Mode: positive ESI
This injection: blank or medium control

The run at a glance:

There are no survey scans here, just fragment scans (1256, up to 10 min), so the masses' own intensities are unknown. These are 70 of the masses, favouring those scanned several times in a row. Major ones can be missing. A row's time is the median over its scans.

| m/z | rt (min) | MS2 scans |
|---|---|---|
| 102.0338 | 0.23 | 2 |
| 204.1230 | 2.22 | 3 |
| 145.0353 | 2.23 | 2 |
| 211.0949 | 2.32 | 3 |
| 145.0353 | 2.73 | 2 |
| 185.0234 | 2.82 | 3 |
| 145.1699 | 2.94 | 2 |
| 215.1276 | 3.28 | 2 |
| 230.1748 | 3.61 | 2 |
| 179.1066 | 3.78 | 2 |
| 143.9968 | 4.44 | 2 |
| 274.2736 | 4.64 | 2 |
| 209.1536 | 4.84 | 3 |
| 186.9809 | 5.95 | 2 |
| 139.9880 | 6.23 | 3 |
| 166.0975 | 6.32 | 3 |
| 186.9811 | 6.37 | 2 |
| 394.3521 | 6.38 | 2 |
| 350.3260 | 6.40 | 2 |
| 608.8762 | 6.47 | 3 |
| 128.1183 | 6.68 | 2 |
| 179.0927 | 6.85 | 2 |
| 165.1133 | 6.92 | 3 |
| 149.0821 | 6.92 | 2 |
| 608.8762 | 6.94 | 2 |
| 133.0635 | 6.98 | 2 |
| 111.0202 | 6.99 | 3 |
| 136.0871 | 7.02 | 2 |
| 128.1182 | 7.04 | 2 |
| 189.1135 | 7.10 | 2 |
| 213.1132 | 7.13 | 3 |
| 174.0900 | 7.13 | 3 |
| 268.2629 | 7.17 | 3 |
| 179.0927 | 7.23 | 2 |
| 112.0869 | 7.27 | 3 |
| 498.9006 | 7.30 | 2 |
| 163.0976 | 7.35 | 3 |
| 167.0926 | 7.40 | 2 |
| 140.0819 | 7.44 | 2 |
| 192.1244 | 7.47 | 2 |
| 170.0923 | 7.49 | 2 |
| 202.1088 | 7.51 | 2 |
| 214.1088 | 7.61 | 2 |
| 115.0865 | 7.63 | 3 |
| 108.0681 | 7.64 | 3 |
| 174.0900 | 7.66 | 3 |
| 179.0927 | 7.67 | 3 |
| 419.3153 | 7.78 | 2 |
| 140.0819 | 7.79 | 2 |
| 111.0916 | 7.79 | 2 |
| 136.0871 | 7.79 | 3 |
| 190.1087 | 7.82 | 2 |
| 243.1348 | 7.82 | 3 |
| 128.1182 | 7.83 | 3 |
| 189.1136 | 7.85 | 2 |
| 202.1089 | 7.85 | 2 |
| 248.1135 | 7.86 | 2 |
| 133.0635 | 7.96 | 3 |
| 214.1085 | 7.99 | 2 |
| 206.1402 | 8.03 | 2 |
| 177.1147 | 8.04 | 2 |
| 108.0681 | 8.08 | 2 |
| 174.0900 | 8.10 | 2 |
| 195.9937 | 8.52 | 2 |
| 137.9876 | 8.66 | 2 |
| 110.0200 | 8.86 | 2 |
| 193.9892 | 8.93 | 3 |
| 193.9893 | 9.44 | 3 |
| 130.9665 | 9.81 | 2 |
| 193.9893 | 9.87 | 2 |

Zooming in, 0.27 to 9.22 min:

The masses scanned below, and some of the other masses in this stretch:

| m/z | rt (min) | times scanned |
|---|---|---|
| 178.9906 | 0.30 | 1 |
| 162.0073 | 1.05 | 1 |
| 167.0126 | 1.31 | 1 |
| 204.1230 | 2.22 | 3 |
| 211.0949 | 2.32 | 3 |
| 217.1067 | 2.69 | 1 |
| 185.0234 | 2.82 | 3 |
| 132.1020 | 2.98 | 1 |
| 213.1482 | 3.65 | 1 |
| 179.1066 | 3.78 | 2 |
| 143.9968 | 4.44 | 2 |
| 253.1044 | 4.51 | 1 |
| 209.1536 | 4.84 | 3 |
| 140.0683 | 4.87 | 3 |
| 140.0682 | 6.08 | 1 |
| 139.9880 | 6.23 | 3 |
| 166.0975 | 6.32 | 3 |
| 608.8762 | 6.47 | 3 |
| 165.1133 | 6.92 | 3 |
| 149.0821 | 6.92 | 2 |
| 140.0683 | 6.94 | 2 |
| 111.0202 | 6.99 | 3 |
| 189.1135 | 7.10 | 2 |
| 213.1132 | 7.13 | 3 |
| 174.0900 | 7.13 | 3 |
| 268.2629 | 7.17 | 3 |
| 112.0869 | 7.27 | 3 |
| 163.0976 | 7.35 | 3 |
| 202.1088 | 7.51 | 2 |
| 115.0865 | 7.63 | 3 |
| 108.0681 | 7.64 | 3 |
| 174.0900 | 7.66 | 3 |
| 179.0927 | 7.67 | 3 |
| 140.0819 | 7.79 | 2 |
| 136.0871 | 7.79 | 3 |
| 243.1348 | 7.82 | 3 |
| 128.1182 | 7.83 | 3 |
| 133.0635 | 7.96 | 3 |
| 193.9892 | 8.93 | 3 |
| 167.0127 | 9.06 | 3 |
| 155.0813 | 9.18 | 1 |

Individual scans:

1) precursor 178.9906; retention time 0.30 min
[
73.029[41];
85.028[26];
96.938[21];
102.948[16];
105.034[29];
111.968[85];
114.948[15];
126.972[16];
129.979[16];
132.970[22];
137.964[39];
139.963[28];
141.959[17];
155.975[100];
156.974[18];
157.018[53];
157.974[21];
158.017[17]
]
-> Likely inorganic or metal-containing ion. Confidence 0.80.

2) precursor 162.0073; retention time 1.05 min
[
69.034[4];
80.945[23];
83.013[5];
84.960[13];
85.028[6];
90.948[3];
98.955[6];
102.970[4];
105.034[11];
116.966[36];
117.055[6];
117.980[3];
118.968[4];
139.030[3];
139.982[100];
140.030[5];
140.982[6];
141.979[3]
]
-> Likely inorganic or metal-containing ion. Confidence 0.80.

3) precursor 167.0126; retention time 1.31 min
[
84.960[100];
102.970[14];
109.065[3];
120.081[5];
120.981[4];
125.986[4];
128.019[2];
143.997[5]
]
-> Likely inorganic or metal-containing ion. Confidence 0.80.

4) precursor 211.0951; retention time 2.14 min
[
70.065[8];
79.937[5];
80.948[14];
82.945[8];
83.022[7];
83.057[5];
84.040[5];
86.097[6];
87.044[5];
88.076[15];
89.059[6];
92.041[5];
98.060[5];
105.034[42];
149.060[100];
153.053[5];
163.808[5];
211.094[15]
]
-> By mass alone: 89.059 C4H9O2+, 88.076 C4H10NO+, 70.065 C4H8N+. No formula scored well. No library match.

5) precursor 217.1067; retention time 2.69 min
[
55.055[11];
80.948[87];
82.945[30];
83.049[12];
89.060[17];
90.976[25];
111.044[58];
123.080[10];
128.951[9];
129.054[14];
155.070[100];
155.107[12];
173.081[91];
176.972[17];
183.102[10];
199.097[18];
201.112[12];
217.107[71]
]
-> Likely formula C10H16O5 ([M+H]+, ion C10H17O5+). Confidence 0.85.
Structure candidates, most likely first:
- 19% Lactone G (AA-DEG), O=C1CCCCC(=O)OCCOCCO1 as [M+H]+
- 18% bis(2-hydroxyethyl) hexanedioate, O=C(CCCCC(=O)OCCO)OCCO as [M+H-H2O]+
- 8% 6-[2-(2-hydroxyethoxy)ethoxy]-6-oxohexanoic acid, O=C(O)CCCCC(=O)OCCOCCO as [M+H-H2O]+
- 55% none of these
Fragment ions:
- 55.055 = C4H7+
- 83.049 = C5H7O+
- 89.060 = C4H9O2+
- 111.044 = C6H7O2+
- 123.080 = C8H11O+ (C2H6O4 lost)
- 129.054 = C6H9O3+ (C4H8O2 lost)
- 155.070 = C8H11O3+ (C2H6O2 lost)
- 155.107 = C9H15O2+ (CH2O3 lost)
- 173.081 = C8H13O4+ (C2H4O lost)
- 199.097 = C10H15O4+ (H2O lost)
- 217.107 = precursor

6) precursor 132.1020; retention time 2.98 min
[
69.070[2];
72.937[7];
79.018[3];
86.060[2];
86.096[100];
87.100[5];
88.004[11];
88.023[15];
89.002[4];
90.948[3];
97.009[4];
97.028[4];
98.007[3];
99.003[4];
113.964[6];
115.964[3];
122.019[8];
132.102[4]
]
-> [M+H]+ of C6H13NO2; a weak lead is Leucine, CC(C)CC(N)C(=O)O or something close to it. Confidence 0.66.
Fragment ions:
- 86.096 = C5H12N+ (CH2O2 lost)
- 132.102 = precursor

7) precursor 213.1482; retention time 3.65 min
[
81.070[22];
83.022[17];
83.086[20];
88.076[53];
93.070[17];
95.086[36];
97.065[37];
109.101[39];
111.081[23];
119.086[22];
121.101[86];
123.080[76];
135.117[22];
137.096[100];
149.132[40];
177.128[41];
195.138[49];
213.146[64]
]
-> Neutral losses: H2O to 195.138, 2 H2O to 177.128, CH2O2 + H2O to 149.132. By mass alone: 149.132 C11H17+, 137.096 C9H13O+, 135.117 C10H15+, 123.080 C8H11O+, 121.101 C9H13+, 111.081 C7H11O+, 109.101 C8H13+, 97.065 C6H9O+, 95.086 C7H11+, 93.070 C7H9+, 83.086 C6H11+, 81.070 C6H9+. No formula scored well. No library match.

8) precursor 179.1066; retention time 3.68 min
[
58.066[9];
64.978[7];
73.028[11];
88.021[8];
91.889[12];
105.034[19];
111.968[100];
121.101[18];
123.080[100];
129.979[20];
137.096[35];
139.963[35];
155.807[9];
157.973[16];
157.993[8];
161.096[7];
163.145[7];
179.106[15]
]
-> Likely formula C11H14O2 ([M+H]+, ion C11H15O2+).

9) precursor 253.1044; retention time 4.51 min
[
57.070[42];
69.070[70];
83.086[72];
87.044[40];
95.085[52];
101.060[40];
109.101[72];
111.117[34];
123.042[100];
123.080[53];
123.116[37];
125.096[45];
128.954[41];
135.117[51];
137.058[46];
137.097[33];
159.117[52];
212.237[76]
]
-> Tentative composition C11H18NaO5+. This spectrum alone may not be enough to confirm it. Confidence 0.58.
Fragment ions:
- 57.070 = C4H9+
- 69.070 = C5H9+
- 83.086 = C6H11+
- 87.044 = C4H7O2+
- 95.085 = C7H11+
- 101.060 = C5H9O2+
- 109.101 = C8H13+
- 111.117 = C8H15+
- 123.042 = C5H8NaO2+
- 123.080 = C8H11O+
- 123.116 = C9H15+
- 125.096 = C8H13O+
- 135.117 = C10H15+
- 137.058 = C6H10NaO2+
- 137.097 = C9H13O+

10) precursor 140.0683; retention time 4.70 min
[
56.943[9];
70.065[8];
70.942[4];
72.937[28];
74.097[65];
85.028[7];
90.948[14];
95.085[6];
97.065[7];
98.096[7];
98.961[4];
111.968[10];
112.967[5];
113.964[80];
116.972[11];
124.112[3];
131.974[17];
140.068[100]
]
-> By mass alone: 70.065 C4H8N+. No formula scored well. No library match.

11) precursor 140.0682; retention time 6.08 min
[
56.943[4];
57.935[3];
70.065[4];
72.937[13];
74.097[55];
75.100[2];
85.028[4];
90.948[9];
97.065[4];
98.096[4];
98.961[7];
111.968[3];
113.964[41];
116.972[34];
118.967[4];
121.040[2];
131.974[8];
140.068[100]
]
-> By mass alone: 70.065 C4H8N+. No formula scored well. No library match.

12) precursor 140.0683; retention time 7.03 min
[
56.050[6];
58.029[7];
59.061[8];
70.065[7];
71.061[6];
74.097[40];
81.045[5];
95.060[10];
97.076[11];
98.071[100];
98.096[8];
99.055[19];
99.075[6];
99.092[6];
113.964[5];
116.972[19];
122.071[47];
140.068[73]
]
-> By mass alone: 99.055 C4H7N2O+, 98.071 C4H8N3+, 95.060 C5H7N2+, 81.045 C4H5N2+, 71.061 C3H7N2+, 70.065 C4H8N+, 59.061 C2H7N2+, 58.029 C2H4NO+, 56.050 C3H6N+. No formula scored well. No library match.

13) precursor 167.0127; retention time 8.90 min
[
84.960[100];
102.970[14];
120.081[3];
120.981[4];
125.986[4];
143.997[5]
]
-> Likely inorganic or metal-containing ion. Confidence 0.80.

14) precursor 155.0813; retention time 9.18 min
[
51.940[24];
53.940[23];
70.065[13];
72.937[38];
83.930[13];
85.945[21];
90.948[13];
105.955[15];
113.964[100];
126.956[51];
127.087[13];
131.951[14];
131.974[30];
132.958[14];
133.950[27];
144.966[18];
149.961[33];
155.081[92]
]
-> Likely formula C7H10N2O2 ([M+H]+, ion C7H11N2O2+). Some main peaks are unassigned, so the spectrum may be mixed.

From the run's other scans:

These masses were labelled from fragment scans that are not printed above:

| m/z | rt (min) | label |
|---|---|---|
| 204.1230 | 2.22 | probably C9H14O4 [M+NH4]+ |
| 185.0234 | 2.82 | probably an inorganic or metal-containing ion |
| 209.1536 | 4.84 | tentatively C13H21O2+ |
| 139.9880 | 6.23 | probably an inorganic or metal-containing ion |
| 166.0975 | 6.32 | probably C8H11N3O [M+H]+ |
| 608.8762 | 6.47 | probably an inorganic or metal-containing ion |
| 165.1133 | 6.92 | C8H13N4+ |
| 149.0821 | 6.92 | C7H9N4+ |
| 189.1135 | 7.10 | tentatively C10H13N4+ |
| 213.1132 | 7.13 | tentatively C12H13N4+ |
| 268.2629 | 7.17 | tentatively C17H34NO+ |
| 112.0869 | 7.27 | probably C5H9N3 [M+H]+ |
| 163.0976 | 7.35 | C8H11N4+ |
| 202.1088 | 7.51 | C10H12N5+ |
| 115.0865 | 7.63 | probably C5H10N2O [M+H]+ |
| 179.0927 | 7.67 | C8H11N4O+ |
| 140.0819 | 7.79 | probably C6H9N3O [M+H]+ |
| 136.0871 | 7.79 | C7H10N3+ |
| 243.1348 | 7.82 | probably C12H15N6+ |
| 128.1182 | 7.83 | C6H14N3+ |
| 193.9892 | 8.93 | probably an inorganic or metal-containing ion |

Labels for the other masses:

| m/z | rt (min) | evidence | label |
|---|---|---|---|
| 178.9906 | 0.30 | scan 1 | probably an inorganic or metal-containing ion |
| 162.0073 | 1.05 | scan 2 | probably an inorganic or metal-containing ion |
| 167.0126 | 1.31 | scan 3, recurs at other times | probably an inorganic or metal-containing ion (perhaps background, or a peak's tail) |
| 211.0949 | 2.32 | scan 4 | no label |
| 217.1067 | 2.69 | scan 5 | probably C10H16O5 [M+H]+ |
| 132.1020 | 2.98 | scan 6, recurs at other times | tentatively Leucine or an isomer, C6H13NO2 [M+H]+ (perhaps background, or a peak's tail) |
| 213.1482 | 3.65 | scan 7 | no label |
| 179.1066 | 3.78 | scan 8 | probably C11H14O2 [M+H]+ |
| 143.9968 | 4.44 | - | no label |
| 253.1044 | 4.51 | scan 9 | tentatively C11H18NaO5+ |
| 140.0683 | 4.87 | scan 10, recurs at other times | no label (perhaps background, or a peak's tail) |
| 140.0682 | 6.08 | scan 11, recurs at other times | no label (perhaps background, or a peak's tail) |
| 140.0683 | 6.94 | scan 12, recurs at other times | no label (perhaps background, or a peak's tail) |
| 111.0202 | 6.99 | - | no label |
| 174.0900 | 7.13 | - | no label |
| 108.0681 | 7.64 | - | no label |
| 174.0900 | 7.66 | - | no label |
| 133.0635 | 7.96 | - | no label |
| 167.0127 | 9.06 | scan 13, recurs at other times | probably an inorganic or metal-containing ion (perhaps background, or a peak's tail) |
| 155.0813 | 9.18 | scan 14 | probably C7H10N2O2 [M+H]+ (the spectrum may be mixed) |